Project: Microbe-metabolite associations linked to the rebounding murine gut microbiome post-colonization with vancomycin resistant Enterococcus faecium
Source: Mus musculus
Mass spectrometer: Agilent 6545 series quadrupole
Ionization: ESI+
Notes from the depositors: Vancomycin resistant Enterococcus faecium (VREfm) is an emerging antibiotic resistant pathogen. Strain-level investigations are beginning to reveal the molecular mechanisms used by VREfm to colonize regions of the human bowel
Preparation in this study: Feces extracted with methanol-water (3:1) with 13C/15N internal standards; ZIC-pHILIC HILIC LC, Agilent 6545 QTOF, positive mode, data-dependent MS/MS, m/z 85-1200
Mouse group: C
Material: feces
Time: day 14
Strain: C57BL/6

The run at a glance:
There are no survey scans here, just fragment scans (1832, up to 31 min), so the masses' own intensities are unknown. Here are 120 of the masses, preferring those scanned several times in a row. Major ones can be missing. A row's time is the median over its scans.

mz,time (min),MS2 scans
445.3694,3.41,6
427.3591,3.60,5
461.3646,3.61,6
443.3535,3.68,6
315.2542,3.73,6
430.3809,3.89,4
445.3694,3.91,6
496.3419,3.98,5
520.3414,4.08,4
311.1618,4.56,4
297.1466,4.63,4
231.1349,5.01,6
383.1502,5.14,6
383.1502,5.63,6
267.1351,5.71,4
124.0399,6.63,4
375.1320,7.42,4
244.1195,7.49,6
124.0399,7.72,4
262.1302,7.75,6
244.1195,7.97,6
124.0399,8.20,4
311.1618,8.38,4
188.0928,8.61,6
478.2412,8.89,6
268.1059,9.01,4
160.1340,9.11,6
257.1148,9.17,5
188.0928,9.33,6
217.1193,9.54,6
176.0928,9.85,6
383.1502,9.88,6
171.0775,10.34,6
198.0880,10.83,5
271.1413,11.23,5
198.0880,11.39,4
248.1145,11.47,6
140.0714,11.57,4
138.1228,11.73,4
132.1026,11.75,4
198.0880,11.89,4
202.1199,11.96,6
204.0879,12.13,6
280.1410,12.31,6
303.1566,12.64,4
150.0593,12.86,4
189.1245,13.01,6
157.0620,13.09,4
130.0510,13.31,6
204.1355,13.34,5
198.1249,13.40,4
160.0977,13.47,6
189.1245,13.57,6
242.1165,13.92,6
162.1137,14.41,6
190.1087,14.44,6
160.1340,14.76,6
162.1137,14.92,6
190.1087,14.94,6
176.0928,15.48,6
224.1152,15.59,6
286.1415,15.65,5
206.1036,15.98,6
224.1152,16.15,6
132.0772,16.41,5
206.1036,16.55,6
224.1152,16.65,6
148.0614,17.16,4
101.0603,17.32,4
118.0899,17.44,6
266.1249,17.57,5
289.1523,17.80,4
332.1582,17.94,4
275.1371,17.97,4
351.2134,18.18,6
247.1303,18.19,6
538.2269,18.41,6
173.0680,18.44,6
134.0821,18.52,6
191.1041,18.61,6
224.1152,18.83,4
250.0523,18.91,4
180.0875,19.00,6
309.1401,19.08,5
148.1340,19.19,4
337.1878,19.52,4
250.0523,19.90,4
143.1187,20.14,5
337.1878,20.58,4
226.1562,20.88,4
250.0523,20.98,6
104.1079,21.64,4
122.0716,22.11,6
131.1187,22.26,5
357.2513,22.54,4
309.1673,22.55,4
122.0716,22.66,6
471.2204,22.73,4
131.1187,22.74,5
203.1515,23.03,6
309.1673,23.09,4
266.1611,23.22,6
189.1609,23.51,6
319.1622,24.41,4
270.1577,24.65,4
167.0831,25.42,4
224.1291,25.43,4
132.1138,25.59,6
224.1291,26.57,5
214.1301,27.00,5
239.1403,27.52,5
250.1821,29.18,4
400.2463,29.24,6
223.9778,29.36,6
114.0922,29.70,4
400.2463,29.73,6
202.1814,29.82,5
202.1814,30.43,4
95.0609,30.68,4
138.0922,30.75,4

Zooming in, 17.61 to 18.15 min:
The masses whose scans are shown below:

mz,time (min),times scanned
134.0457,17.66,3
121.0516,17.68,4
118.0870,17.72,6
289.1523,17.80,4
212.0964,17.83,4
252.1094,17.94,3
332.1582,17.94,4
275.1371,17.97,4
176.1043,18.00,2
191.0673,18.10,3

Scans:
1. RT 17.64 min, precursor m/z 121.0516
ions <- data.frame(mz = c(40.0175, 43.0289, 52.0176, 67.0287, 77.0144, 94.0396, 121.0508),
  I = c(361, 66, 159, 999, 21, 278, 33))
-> Putatively Purine (C5H4N4, [M+H]+): c1ncc2nc[nH]c2n1. Belongs to Organoheterocyclic compounds / Imidazopyrimidines.
Annotated peaks:
40.0175 = C2H2N+ loss of C3H3N3
52.0176 = C3H2N+ loss of C2H3N3
67.0287 = C3H3N2+ loss of C2H2N2
94.0396 = C4H4N3+ loss of HCN
121.0508 = C5H5N4+ precursor

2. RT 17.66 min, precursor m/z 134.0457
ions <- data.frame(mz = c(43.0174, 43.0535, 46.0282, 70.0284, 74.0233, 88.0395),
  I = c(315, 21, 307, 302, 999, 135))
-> C4H7NO4, seen as [M+H]+. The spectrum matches Aspartic acid, NC(CC(=O)O)C(=O)O (MSI level 2). Compound class: Organic acids and derivatives > Carboxylic acids and derivatives.
Annotated peaks:
43.0174 = C2H3O+ loss of C2H5NO3
46.0282 = CH4NO+ loss of C3H4O3
70.0284 = C3H4NO+ loss of CH2O2 + H2O
74.0233 = C2H4NO2+ loss of C2H4O2
88.0395 = C3H6NO2+ loss of CH2O2

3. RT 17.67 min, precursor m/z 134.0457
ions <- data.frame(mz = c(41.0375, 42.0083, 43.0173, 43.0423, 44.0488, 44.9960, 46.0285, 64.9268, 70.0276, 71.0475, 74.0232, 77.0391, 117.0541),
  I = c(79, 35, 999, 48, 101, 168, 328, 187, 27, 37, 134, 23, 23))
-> Level 2: Aspartic acid | C4H7NO4 | [M+H]+ | NC(CC(=O)O)C(=O)O. (Organic acids and derivatives / Carboxylic acids and derivatives).
Annotated peaks:
43.0173 = C2H3O+ loss of C2H5NO3
44.0488 = C2H6N+ loss of C2H2O4
46.0285 = CH4NO+ loss of C3H4O3
74.0232 = C2H4NO2+ loss of C2H4O2

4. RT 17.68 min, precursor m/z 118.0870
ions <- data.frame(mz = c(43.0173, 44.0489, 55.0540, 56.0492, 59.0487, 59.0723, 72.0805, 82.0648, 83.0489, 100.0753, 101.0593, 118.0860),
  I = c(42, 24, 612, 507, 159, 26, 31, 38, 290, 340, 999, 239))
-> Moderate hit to 5-aminopentanoate, NCCCCC(=O)O; C5H11NO2 as [M+H]+. The formula is firmer than the structure. The isomer 3-Amino-2,2-dimethylpropanoic acid (CC(C)(CN)C(=O)O) fits about as well. Class: Carboxylic acids and derivatives.
Annotated peaks:
43.0173 = C2H3O+ loss of C3H9NO
44.0489 = C2H6N+ loss of C3H6O2
55.0540 = C4H7+ loss of CH5NO2
56.0492 = C3H6N+ loss of C2H6O2
59.0487 = C3H7O+ loss of C2H5NO
72.0805 = C4H10N+ loss of CH2O2
82.0648 = C5H8N+ loss of 2 H2O
83.0489 = C5H7O+ loss of H2O + NH3
100.0753 = C5H10NO+ loss of H2O
101.0593 = C5H9O2+ loss of NH3
118.0860 = C5H12NO2+ precursor

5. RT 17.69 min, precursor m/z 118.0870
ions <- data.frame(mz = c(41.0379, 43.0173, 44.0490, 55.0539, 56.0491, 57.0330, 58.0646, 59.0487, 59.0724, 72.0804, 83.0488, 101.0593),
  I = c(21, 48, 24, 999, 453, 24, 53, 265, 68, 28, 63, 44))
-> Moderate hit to 5-aminopentanoate, NCCCCC(=O)O; C5H11NO2 as [M+H]+. The formula is firmer than the structure. (Organic acids and derivatives > Carboxylic acids and derivatives).
Annotated peaks:
41.0379 = C3H5+ loss of C2H7NO2
43.0173 = C2H3O+ loss of C3H9NO
44.0490 = C2H6N+ loss of C3H6O2
55.0539 = C4H7+ loss of CH5NO2
56.0491 = C3H6N+ loss of C2H6O2
57.0330 = C3H5O+ loss of C2H7NO
59.0487 = C3H7O+ loss of C2H5NO
72.0804 = C4H10N+ loss of CH2O2
83.0488 = C5H7O+ loss of H2O + NH3
101.0593 = C5H9O2+ loss of NH3

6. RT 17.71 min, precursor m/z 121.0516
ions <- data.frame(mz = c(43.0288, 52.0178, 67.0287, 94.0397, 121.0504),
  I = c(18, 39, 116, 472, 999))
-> Likely Purine, c1ncc2nc[nH]c2n1 (C5H4N4, [M+H]+). Estimated probability 0.86.
Candidates for C5H4N4 [M+H]+, with the chance of each:
Purine, c1ncc2nc[nH]c2n1 0.86
none of these 0.14
Annotated peaks:
52.0178 = C3H2N+ loss of C2H3N3
67.0287 = C3H3N2+ loss of C2H2N2
94.0397 = C4H4N3+ loss of HCN
121.0504 = C5H5N4+ precursor

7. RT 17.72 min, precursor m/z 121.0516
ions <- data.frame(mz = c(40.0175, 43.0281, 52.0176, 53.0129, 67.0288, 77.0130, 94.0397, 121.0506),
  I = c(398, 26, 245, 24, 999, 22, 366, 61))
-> C5H4N4, seen as [M+H]+. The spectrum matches Purine, c1ncc2nc[nH]c2n1 (MSI level 2). (Organoheterocyclic compounds / Imidazopyrimidines).
Annotated peaks:
40.0175 = C2H2N+ loss of C3H3N3
52.0176 = C3H2N+ loss of C2H3N3
67.0288 = C3H3N2+ loss of C2H2N2
94.0397 = C4H4N3+ loss of HCN
121.0506 = C5H5N4+ precursor

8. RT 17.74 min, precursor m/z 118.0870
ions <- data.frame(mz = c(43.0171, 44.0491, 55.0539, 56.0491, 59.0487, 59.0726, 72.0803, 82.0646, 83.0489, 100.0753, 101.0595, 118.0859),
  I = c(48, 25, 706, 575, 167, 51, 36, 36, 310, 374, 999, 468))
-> Tentative: 5-aminopentanoate (C5H11NO2, [M+H]+), NCCCCC(=O)O, or a close isomer. Could also be 3-Amino-2,2-dimethylpropanoic acid (CC(C)(CN)C(=O)O). Compound class: Organic acids and derivatives / Carboxylic acids and derivatives.
Annotated peaks:
43.0171 = C2H3O+ loss of C3H9NO
44.0491 = C2H6N+ loss of C3H6O2
55.0539 = C4H7+ loss of CH5NO2
56.0491 = C3H6N+ loss of C2H6O2
59.0487 = C3H7O+ loss of C2H5NO
72.0803 = C4H10N+ loss of CH2O2
82.0646 = C5H8N+ loss of 2 H2O
83.0489 = C5H7O+ loss of H2O + NH3
100.0753 = C5H10NO+ loss of H2O
101.0595 = C5H9O2+ loss of NH3
118.0859 = C5H12NO2+ precursor

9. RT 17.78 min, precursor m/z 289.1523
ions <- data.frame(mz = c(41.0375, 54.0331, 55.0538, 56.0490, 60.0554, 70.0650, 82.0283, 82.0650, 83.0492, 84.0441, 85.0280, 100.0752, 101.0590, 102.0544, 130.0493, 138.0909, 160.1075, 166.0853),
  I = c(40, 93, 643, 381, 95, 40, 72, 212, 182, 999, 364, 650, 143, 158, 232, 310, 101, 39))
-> Ion C11H21N4O5+, likely [M+H]+ of C11H20N4O5; structure open. Estimated probability 0.98. Likely class: Carboxylic acids and derivatives.
Candidates for C11H20N4O5 [M+H]+, with the chance of each:
N=C(N)NCCCCC(=O)NC(CCC(=O)O)C(=O)O (in silico) 0.22
none of these 0.78
Annotated peaks:
41.0375 = C3H5+
54.0331 = C3H4N+
55.0538 = C4H7+
56.0490 = C3H6N+
82.0283 = C4H4NO+
82.0650 = C5H8N+
83.0492 = C5H7O+
84.0441 = C4H6NO+
85.0280 = C4H5O2+
100.0752 = C5H10NO+ loss of C6H11N3O4
101.0590 = C5H9O2+ loss of C6H12N4O3
102.0544 = C4H8NO2+ loss of C7H13N3O3
130.0493 = C5H8NO3+ loss of C6H13N3O2
138.0909 = C8H12NO+ loss of C3H9N3O4
160.1075 = C6H14N3O2+ loss of C5H7NO3

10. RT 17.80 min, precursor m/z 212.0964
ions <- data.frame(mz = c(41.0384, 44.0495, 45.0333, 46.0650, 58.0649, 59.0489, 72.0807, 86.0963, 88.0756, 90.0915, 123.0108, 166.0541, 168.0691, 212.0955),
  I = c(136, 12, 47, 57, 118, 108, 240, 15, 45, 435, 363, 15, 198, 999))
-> The ion is C7H18NO4S+. Estimated probability 1.00. Likely class: Organic sulfonic acids and derivatives.
Annotated peaks:
41.0384 = C3H5+
45.0333 = C2H5O+ loss of C5H13NO3S
46.0650 = C2H8N+ loss of C5H10O4S
58.0649 = C3H8N+ loss of C4H10O4S
59.0489 = C3H7O+ loss of C4H11NO3S
72.0807 = C4H10N+ loss of C3H8O4S
88.0756 = C4H10NO+ loss of C3H8O3S
90.0915 = C4H12NO+ loss of C3H6O3S
123.0108 = C3H7O3S+ loss of C4H11NO
168.0691 = C5H14NO3S+ loss of C2H4O
212.0955 = C7H18NO4S+ precursor

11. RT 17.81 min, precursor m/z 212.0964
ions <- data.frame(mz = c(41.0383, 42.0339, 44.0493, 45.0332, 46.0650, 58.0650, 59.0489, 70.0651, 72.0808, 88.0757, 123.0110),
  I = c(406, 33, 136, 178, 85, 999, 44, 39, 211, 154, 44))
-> The ion is C7H18NO4S+. Estimated probability 0.98. Likely class: Organic sulfonic acids and derivatives.
Annotated peaks:
41.0383 = C3H5+
44.0493 = C2H6N+ loss of C5H12O4S
45.0332 = C2H5O+ loss of C5H13NO3S
46.0650 = C2H8N+ loss of C5H10O4S
58.0650 = C3H8N+ loss of C4H10O4S
59.0489 = C3H7O+ loss of C4H11NO3S
72.0808 = C4H10N+ loss of C3H8O4S
88.0757 = C4H10NO+ loss of C3H8O3S
123.0110 = C3H7O3S+ loss of C4H11NO

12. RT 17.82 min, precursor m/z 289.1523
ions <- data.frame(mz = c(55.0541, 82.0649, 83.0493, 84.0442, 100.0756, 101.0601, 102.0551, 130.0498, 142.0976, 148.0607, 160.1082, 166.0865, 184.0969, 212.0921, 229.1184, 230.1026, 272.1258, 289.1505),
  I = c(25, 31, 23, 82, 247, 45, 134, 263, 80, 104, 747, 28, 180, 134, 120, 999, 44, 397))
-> Ion C11H21N4O5+, likely [M+H]+ of C11H20N4O5; structure open. Estimated probability 0.99. Likely class: Carboxylic acids and derivatives.
Candidates for C11H20N4O5 [M+H]+, with the chance of each:
N=C(N)NCCCCC(=O)NC(CCC(=O)O)C(=O)O (in silico) 0.21
none of these 0.79
Annotated peaks:
84.0442 = C4H6NO+
100.0756 = C5H10NO+ loss of C6H11N3O4
101.0601 = C5H9O2+ loss of C6H12N4O3
102.0551 = C4H8NO2+ loss of C7H13N3O3
130.0498 = C5H8NO3+ loss of C6H13N3O2
142.0976 = C6H12N3O+ loss of C5H9NO4
148.0607 = C5H10NO4+ loss of C6H11N3O
160.1082 = C6H14N3O2+ loss of C5H7NO3
184.0969 = C9H14NO3+ loss of C2H7N3O2
212.0921 = C10H14NO4+ loss of CH7N3O
229.1184 = C10H17N2O4+ loss of CH4N2O
230.1026 = C10H16NO5+ loss of CH5N3
289.1505 = C11H21N4O5+ precursor

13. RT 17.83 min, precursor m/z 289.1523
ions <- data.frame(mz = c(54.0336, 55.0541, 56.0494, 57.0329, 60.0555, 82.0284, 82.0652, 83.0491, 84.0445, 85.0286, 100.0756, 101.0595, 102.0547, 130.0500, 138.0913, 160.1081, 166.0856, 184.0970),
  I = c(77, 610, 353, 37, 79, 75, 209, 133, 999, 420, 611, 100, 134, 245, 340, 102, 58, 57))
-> Ion C11H21N4O5+, likely [M+H]+ of C11H20N4O5; structure open. Estimated probability 0.98. Likely class: Carboxylic acids and derivatives.
Candidates for C11H20N4O5 [M+H]+, with the chance of each:
N=C(N)NCCCCC(=O)NC(CCC(=O)O)C(=O)O (in silico) 0.22
none of these 0.78
Annotated peaks:
54.0336 = C3H4N+
55.0541 = C4H7+
56.0494 = C3H6N+
82.0284 = C4H4NO+
82.0652 = C5H8N+
83.0491 = C5H7O+
84.0445 = C4H6NO+
85.0286 = C4H5O2+
100.0756 = C5H10NO+ loss of C6H11N3O4
101.0595 = C5H9O2+ loss of C6H12N4O3
102.0547 = C4H8NO2+ loss of C7H13N3O3
130.0500 = C5H8NO3+ loss of C6H13N3O2
138.0913 = C8H12NO+ loss of C3H9N3O4
160.1081 = C6H14N3O2+ loss of C5H7NO3
166.0856 = C9H12NO2+ loss of C2H9N3O3
184.0970 = C9H14NO3+ loss of C2H7N3O2

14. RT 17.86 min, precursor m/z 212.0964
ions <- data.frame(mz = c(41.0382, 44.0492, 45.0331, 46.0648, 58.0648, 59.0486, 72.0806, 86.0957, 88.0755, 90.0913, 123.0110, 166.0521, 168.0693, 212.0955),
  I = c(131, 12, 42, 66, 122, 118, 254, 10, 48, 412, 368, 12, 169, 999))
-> The ion is C7H18NO4S+. Estimated probability 1.00. Likely class: Organic sulfonic acids and derivatives.
Annotated peaks:
41.0382 = C3H5+
45.0331 = C2H5O+ loss of C5H13NO3S
46.0648 = C2H8N+ loss of C5H10O4S
58.0648 = C3H8N+ loss of C4H10O4S
59.0486 = C3H7O+ loss of C4H11NO3S
72.0806 = C4H10N+ loss of C3H8O4S
88.0755 = C4H10NO+ loss of C3H8O3S
90.0913 = C4H12NO+ loss of C3H6O3S
123.0110 = C3H7O3S+ loss of C4H11NO
168.0693 = C5H14NO3S+ loss of C2H4O
212.0955 = C7H18NO4S+ precursor

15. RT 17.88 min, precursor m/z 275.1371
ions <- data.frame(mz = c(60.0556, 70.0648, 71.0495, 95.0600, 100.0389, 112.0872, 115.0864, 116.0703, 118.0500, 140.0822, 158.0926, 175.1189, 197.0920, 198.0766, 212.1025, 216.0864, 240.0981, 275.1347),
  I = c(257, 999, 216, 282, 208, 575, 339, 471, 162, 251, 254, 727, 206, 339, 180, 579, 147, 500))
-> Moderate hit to 5-carbamimidamido-2-(3-carboxypropanoylamino)pentanoic acid, N=C(N)NCCCC(NC(=O)CCC(=O)O)C(=O)O; C10H18N4O5 as [M+H]+. The formula is firmer than the structure. (Organic acids and derivatives / Carboxylic acids and derivatives).
Annotated peaks:
70.0648 = C4H8N+
95.0600 = C5H7N2+ loss of C5H12N2O5
112.0872 = C5H10N3+ loss of C5H9NO5
116.0703 = C5H10NO2+ loss of C5H9N3O3
140.0822 = C6H10N3O+ loss of C4H9NO4
158.0926 = C6H12N3O2+ loss of C4H7NO3
175.1189 = C6H15N4O2+ loss of C4H4O3
197.0920 = C9H13N2O3+ loss of CH6N2O2
198.0766 = C9H12NO4+ loss of CH7N3O
212.1025 = C9H14N3O3+ loss of CH5NO2
216.0864 = C9H14NO5+ loss of CH5N3
240.0981 = C10H14N3O4+ loss of H2O + NH3
275.1347 = C10H19N4O5+ precursor

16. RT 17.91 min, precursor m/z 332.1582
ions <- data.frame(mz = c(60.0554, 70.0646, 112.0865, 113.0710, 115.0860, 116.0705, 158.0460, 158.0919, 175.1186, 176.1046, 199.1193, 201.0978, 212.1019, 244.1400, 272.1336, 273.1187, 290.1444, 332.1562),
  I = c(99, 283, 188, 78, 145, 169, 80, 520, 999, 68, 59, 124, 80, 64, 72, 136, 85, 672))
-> Ion C12H22N5O6+, likely [M+H]+ of C12H21N5O6; structure open. Estimated probability 0.99.
Annotated peaks:
70.0646 = C4H8N+
112.0865 = C5H10N3+
113.0710 = C5H9N2O+
115.0860 = C5H11N2O+
116.0705 = C5H10NO2+
158.0460 = C7H4N5+
158.0919 = C6H12N3O2+ loss of C6H10N2O4
175.1186 = C6H15N4O2+ loss of C6H7NO4
199.1193 = C8H15N4O2+ loss of C4H7NO4
201.0978 = C7H13N4O3+ loss of C5H9NO3
212.1019 = C9H14N3O3+ loss of C3H8N2O3
244.1400 = C9H18N5O3+ loss of C3H4O3
273.1187 = C10H17N4O5+ loss of C2H5NO
332.1562 = C12H22N5O6+ precursor

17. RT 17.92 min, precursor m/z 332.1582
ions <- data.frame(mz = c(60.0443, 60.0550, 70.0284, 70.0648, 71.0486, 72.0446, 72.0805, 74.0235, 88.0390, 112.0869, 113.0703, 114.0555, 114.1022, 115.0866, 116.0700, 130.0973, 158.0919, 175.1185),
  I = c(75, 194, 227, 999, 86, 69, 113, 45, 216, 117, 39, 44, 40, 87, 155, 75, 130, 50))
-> Ion C12H22N5O6+, likely [M+H]+ of C12H21N5O6; structure open. Estimated probability 0.97.
Annotated peaks:
60.0443 = C2H6NO+
70.0284 = C3H4NO+
70.0648 = C4H8N+
71.0486 = C4H7O+
72.0446 = C3H6NO+
72.0805 = C4H10N+
74.0235 = C2H4NO2+
88.0390 = C3H6NO2+
112.0869 = C5H10N3+
114.0555 = C5H8NO2+
115.0866 = C5H11N2O+
116.0700 = C5H10NO2+
130.0973 = C5H12N3O+
158.0919 = C6H12N3O2+ loss of C6H10N2O4
175.1185 = C6H15N4O2+ loss of C6H7NO4

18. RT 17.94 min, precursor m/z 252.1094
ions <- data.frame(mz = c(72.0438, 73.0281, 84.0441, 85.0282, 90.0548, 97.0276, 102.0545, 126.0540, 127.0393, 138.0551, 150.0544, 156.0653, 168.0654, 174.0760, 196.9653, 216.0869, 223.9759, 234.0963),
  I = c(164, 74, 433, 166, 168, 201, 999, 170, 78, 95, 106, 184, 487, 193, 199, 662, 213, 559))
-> Ion C9H18NO7+, likely [M+H]+ of C9H17NO7; structure open. Estimated probability 0.99.
Annotated peaks:
72.0438 = C3H6NO+ loss of C6H12O6
73.0281 = C3H5O2+ loss of C6H13NO5
84.0441 = C4H6NO+ loss of C5H12O6
85.0282 = C4H5O2+ loss of C5H13NO5
90.0548 = C3H8NO2+ loss of C6H10O5
97.0276 = C5H5O2+
102.0545 = C4H8NO2+ loss of C5H10O5
126.0540 = C6H8NO2+
127.0393 = C6H7O3+
138.0551 = C7H8NO2+
150.0544 = C8H8NO2+
156.0653 = C7H10NO3+
168.0654 = C8H10NO3+
174.0760 = C7H12NO4+ loss of C2H6O3
216.0869 = C9H14NO5+ loss of 2 H2O
234.0963 = C9H16NO6+ loss of H2O

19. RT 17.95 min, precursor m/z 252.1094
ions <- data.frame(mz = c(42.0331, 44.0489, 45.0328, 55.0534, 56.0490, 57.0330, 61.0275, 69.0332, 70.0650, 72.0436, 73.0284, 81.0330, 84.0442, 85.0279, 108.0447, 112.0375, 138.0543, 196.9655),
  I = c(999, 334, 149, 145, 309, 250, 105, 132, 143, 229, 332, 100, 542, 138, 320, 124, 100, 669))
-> Ion C9H18NO7+, likely [M+H]+ of C9H17NO7; structure open. Estimated probability 0.93.
Annotated peaks:
42.0331 = C2H4N+
44.0489 = C2H6N+
45.0328 = C2H5O+
55.0534 = C4H7+ loss of C5H11NO7
56.0490 = C3H6N+ loss of C6H12O7
57.0330 = C3H5O+ loss of C6H13NO6
61.0275 = C2H5O2+ loss of C7H13NO5
69.0332 = C4H5O+ loss of C5H13NO6
70.0650 = C4H8N+ loss of C5H10O7
72.0436 = C3H6NO+ loss of C6H12O6
73.0284 = C3H5O2+ loss of C6H13NO5
81.0330 = C5H5O+
84.0442 = C4H6NO+ loss of C5H12O6
85.0279 = C4H5O2+ loss of C5H13NO5
108.0447 = C6H6NO+
138.0543 = C7H8NO2+

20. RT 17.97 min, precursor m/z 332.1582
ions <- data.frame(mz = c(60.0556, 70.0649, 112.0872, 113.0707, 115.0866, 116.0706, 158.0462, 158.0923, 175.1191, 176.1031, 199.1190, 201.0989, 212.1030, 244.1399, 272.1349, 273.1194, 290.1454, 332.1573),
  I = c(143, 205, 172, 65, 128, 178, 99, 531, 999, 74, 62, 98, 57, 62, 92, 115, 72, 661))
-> Ion C12H22N5O6+, likely [M+H]+ of C12H21N5O6; structure open. Estimated probability 0.99.
Annotated peaks:
70.0649 = C4H8N+
112.0872 = C5H10N3+
113.0707 = C5H9N2O+
115.0866 = C5H11N2O+
116.0706 = C5H10NO2+
158.0462 = C7H4N5+
158.0923 = C6H12N3O2+ loss of C6H10N2O4
175.1191 = C6H15N4O2+ loss of C6H7NO4
176.1031 = C6H14N3O3+ loss of C6H8N2O3
199.1190 = C8H15N4O2+ loss of C4H7NO4
212.1030 = C9H14N3O3+ loss of C3H8N2O3
244.1399 = C9H18N5O3+ loss of C3H4O3
272.1349 = C10H18N5O4+ loss of C2H4O2
273.1194 = C10H17N4O5+ loss of C2H5NO
290.1454 = C10H20N5O5+ loss of C2H2O
332.1573 = C12H22N5O6+ precursor

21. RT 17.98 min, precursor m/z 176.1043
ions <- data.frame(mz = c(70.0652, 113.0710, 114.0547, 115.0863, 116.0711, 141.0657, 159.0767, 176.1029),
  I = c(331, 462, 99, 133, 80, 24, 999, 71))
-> C6H13N3O3, seen as [M+H]+. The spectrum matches Citrulline, N=C(O)NCCCC(N)C(=O)O (MSI level 2). Belongs to Organic acids and derivatives / Carboxylic acids and derivatives.
Annotated peaks:
70.0652 = C4H8N+ loss of C2H6N2O3
113.0710 = C5H9N2O+ loss of CH5NO2
114.0547 = C5H8NO2+ loss of CH6N2O
115.0863 = C5H11N2O+ loss of CH3NO2
116.0711 = C5H10NO2+ from *CCCC(N)C(=O)O
141.0657 = C6H9N2O2+ loss of H2O + NH3
159.0767 = C6H11N2O3+ loss of NH3
176.1029 = C6H14N3O3+ precursor

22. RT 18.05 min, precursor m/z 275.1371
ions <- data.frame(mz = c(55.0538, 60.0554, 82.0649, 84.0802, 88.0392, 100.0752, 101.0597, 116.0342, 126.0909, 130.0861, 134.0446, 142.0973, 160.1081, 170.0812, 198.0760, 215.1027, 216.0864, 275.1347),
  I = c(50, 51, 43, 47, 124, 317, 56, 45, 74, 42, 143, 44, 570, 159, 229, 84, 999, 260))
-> Ion C10H19N4O5+, likely [M+H]+ of C10H18N4O5; structure open. Estimated probability 0.84. Likely class: Carboxylic acids and derivatives. This scan alone may not settle the call.
Annotated peaks:
55.0538 = C4H7+
82.0649 = C5H8N+ loss of C5H11N3O5
84.0802 = C5H10N+ loss of C5H9N3O5
88.0392 = C3H6NO2+ loss of C7H13N3O3
100.0752 = C5H10NO+ loss of C5H9N3O4
101.0597 = C5H9O2+ loss of C5H10N4O3
116.0342 = C4H6NO3+ loss of C6H13N3O2
126.0909 = C7H12NO+ loss of C3H7N3O4
130.0861 = C6H12NO2+ loss of C4H7N3O3
134.0446 = C4H8NO4+ loss of C6H11N3O
142.0973 = C6H12N3O+ loss of C4H7NO4
160.1081 = C6H14N3O2+ loss of C4H5NO3
170.0812 = C8H12NO3+ loss of C2H7N3O2
198.0760 = C9H12NO4+ loss of CH7N3O
215.1027 = C9H15N2O4+ loss of CH4N2O
216.0864 = C9H14NO5+ loss of CH5N3
275.1347 = C10H19N4O5+ precursor

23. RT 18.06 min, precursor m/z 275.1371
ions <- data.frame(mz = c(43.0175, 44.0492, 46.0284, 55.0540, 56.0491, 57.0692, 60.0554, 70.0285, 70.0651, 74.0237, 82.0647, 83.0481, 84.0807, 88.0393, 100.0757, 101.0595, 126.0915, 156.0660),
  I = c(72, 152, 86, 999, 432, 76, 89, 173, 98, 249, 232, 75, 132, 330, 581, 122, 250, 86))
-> Ion C10H19N4O5+, likely [M+H]+ of C10H18N4O5; structure open. Estimated probability 0.88. Likely class: Carboxylic acids and derivatives. This scan alone may not settle the call.
Annotated peaks:
43.0175 = C2H3O+
44.0492 = C2H6N+
46.0284 = CH4NO+
55.0540 = C4H7+
56.0491 = C3H6N+
57.0692 = C4H9+
70.0285 = C3H4NO+
70.0651 = C4H8N+
74.0237 = C2H4NO2+
82.0647 = C5H8N+ loss of C5H11N3O5
83.0481 = C5H7O+ loss of C5H12N4O4
84.0807 = C5H10N+ loss of C5H9N3O5
88.0393 = C3H6NO2+ loss of C7H13N3O3
100.0757 = C5H10NO+ loss of C5H9N3O4
101.0595 = C5H9O2+ loss of C5H10N4O3
126.0915 = C7H12NO+ loss of C3H7N3O4
156.0660 = C7H10NO3+ loss of C3H9N3O2

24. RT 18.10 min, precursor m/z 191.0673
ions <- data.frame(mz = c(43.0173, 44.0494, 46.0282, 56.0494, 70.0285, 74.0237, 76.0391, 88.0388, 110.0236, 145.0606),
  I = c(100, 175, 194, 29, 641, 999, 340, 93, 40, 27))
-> Tentatively H-ASP(GLY-OH)-OH, NC(CC(=O)NCC(=O)O)C(=O)O (C6H10N2O5, [M+H]+). Estimated probability 0.56. Likely class: Carboxylic acids and derivatives.
Candidates for C6H10N2O5 [M+H]+, with the chance of each:
H-ASP(GLY-OH)-OH, NC(CC(=O)NCC(=O)O)C(=O)O 0.56
NC(CC(=O)O)C(=O)NCC(=O)O 0.08
none of these 0.36
Annotated peaks:
43.0173 = C2H3O+ loss of C4H8N2O4
44.0494 = C2H6N+ loss of C4H5NO5
46.0282 = CH4NO+ loss of C5H7NO4
70.0285 = C3H4NO+ loss of C3H7NO4
74.0237 = C2H4NO2+ loss of C4H7NO3
76.0391 = C2H6NO2+ loss of C4H5NO3
88.0388 = C3H6NO2+ loss of C3H5NO3
110.0236 = C5H4NO2+

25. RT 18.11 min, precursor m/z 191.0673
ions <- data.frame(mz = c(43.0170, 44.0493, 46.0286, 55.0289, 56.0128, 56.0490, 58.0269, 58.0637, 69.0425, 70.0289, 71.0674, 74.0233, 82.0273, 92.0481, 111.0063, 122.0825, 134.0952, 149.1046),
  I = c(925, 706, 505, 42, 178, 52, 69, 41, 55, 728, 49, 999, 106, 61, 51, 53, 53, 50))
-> Ion C6H11N2O5+, likely [M+H]+ of C6H10N2O5; structure open. Estimated probability 0.99.
Candidates for C6H10N2O5 [M+H]+, with the chance of each:
H-ASP(GLY-OH)-OH, NC(CC(=O)NCC(=O)O)C(=O)O 0.50
NC(CC(=O)O)C(=O)NCC(=O)O 0.06
none of these 0.44
Annotated peaks:
43.0170 = C2H3O+ loss of C4H8N2O4
44.0493 = C2H6N+ loss of C4H5NO5
46.0286 = CH4NO+ loss of C5H7NO4
55.0289 = C2H3N2+ loss of C4H8O5
56.0128 = C2H2NO+ loss of C4H9NO4
56.0490 = C3H6N+ loss of C3H5NO5
70.0289 = C3H4NO+ loss of C3H7NO4
74.0233 = C2H4NO2+ loss of C4H7NO3

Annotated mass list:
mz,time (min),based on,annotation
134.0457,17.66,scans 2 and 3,"putatively Aspartic acid, C4H7NO4 [M+H]+"
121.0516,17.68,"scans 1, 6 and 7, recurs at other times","putatively Purine, C5H4N4 [M+H]+ (perhaps background, or a peak's tail)"
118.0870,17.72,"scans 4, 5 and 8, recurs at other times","tentatively 5-aminopentanoate or an isomer, C5H11NO2 [M+H]+ (perhaps background, or a peak's tail)"
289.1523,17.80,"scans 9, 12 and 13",probably C11H20N4O5 [M+H]+
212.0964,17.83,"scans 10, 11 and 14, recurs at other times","C7H18NO4S+ (perhaps background, or a peak's tail)"
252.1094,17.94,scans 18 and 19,probably C9H17NO7 [M+H]+
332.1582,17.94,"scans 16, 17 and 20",probably C12H21N5O6 [M+H]+
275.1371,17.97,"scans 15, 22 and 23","tentatively 5-carbamimidamido-2-(3-carboxypropanoylamino)pentanoic acid or an isomer, C10H18N4O5 [M+H]+"
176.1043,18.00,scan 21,"putatively Citrulline, C6H13N3O3 [M+H]+"
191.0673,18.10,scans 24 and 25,"tentatively H-ASP(GLY-OH)-OH, C6H10N2O5 [M+H]+"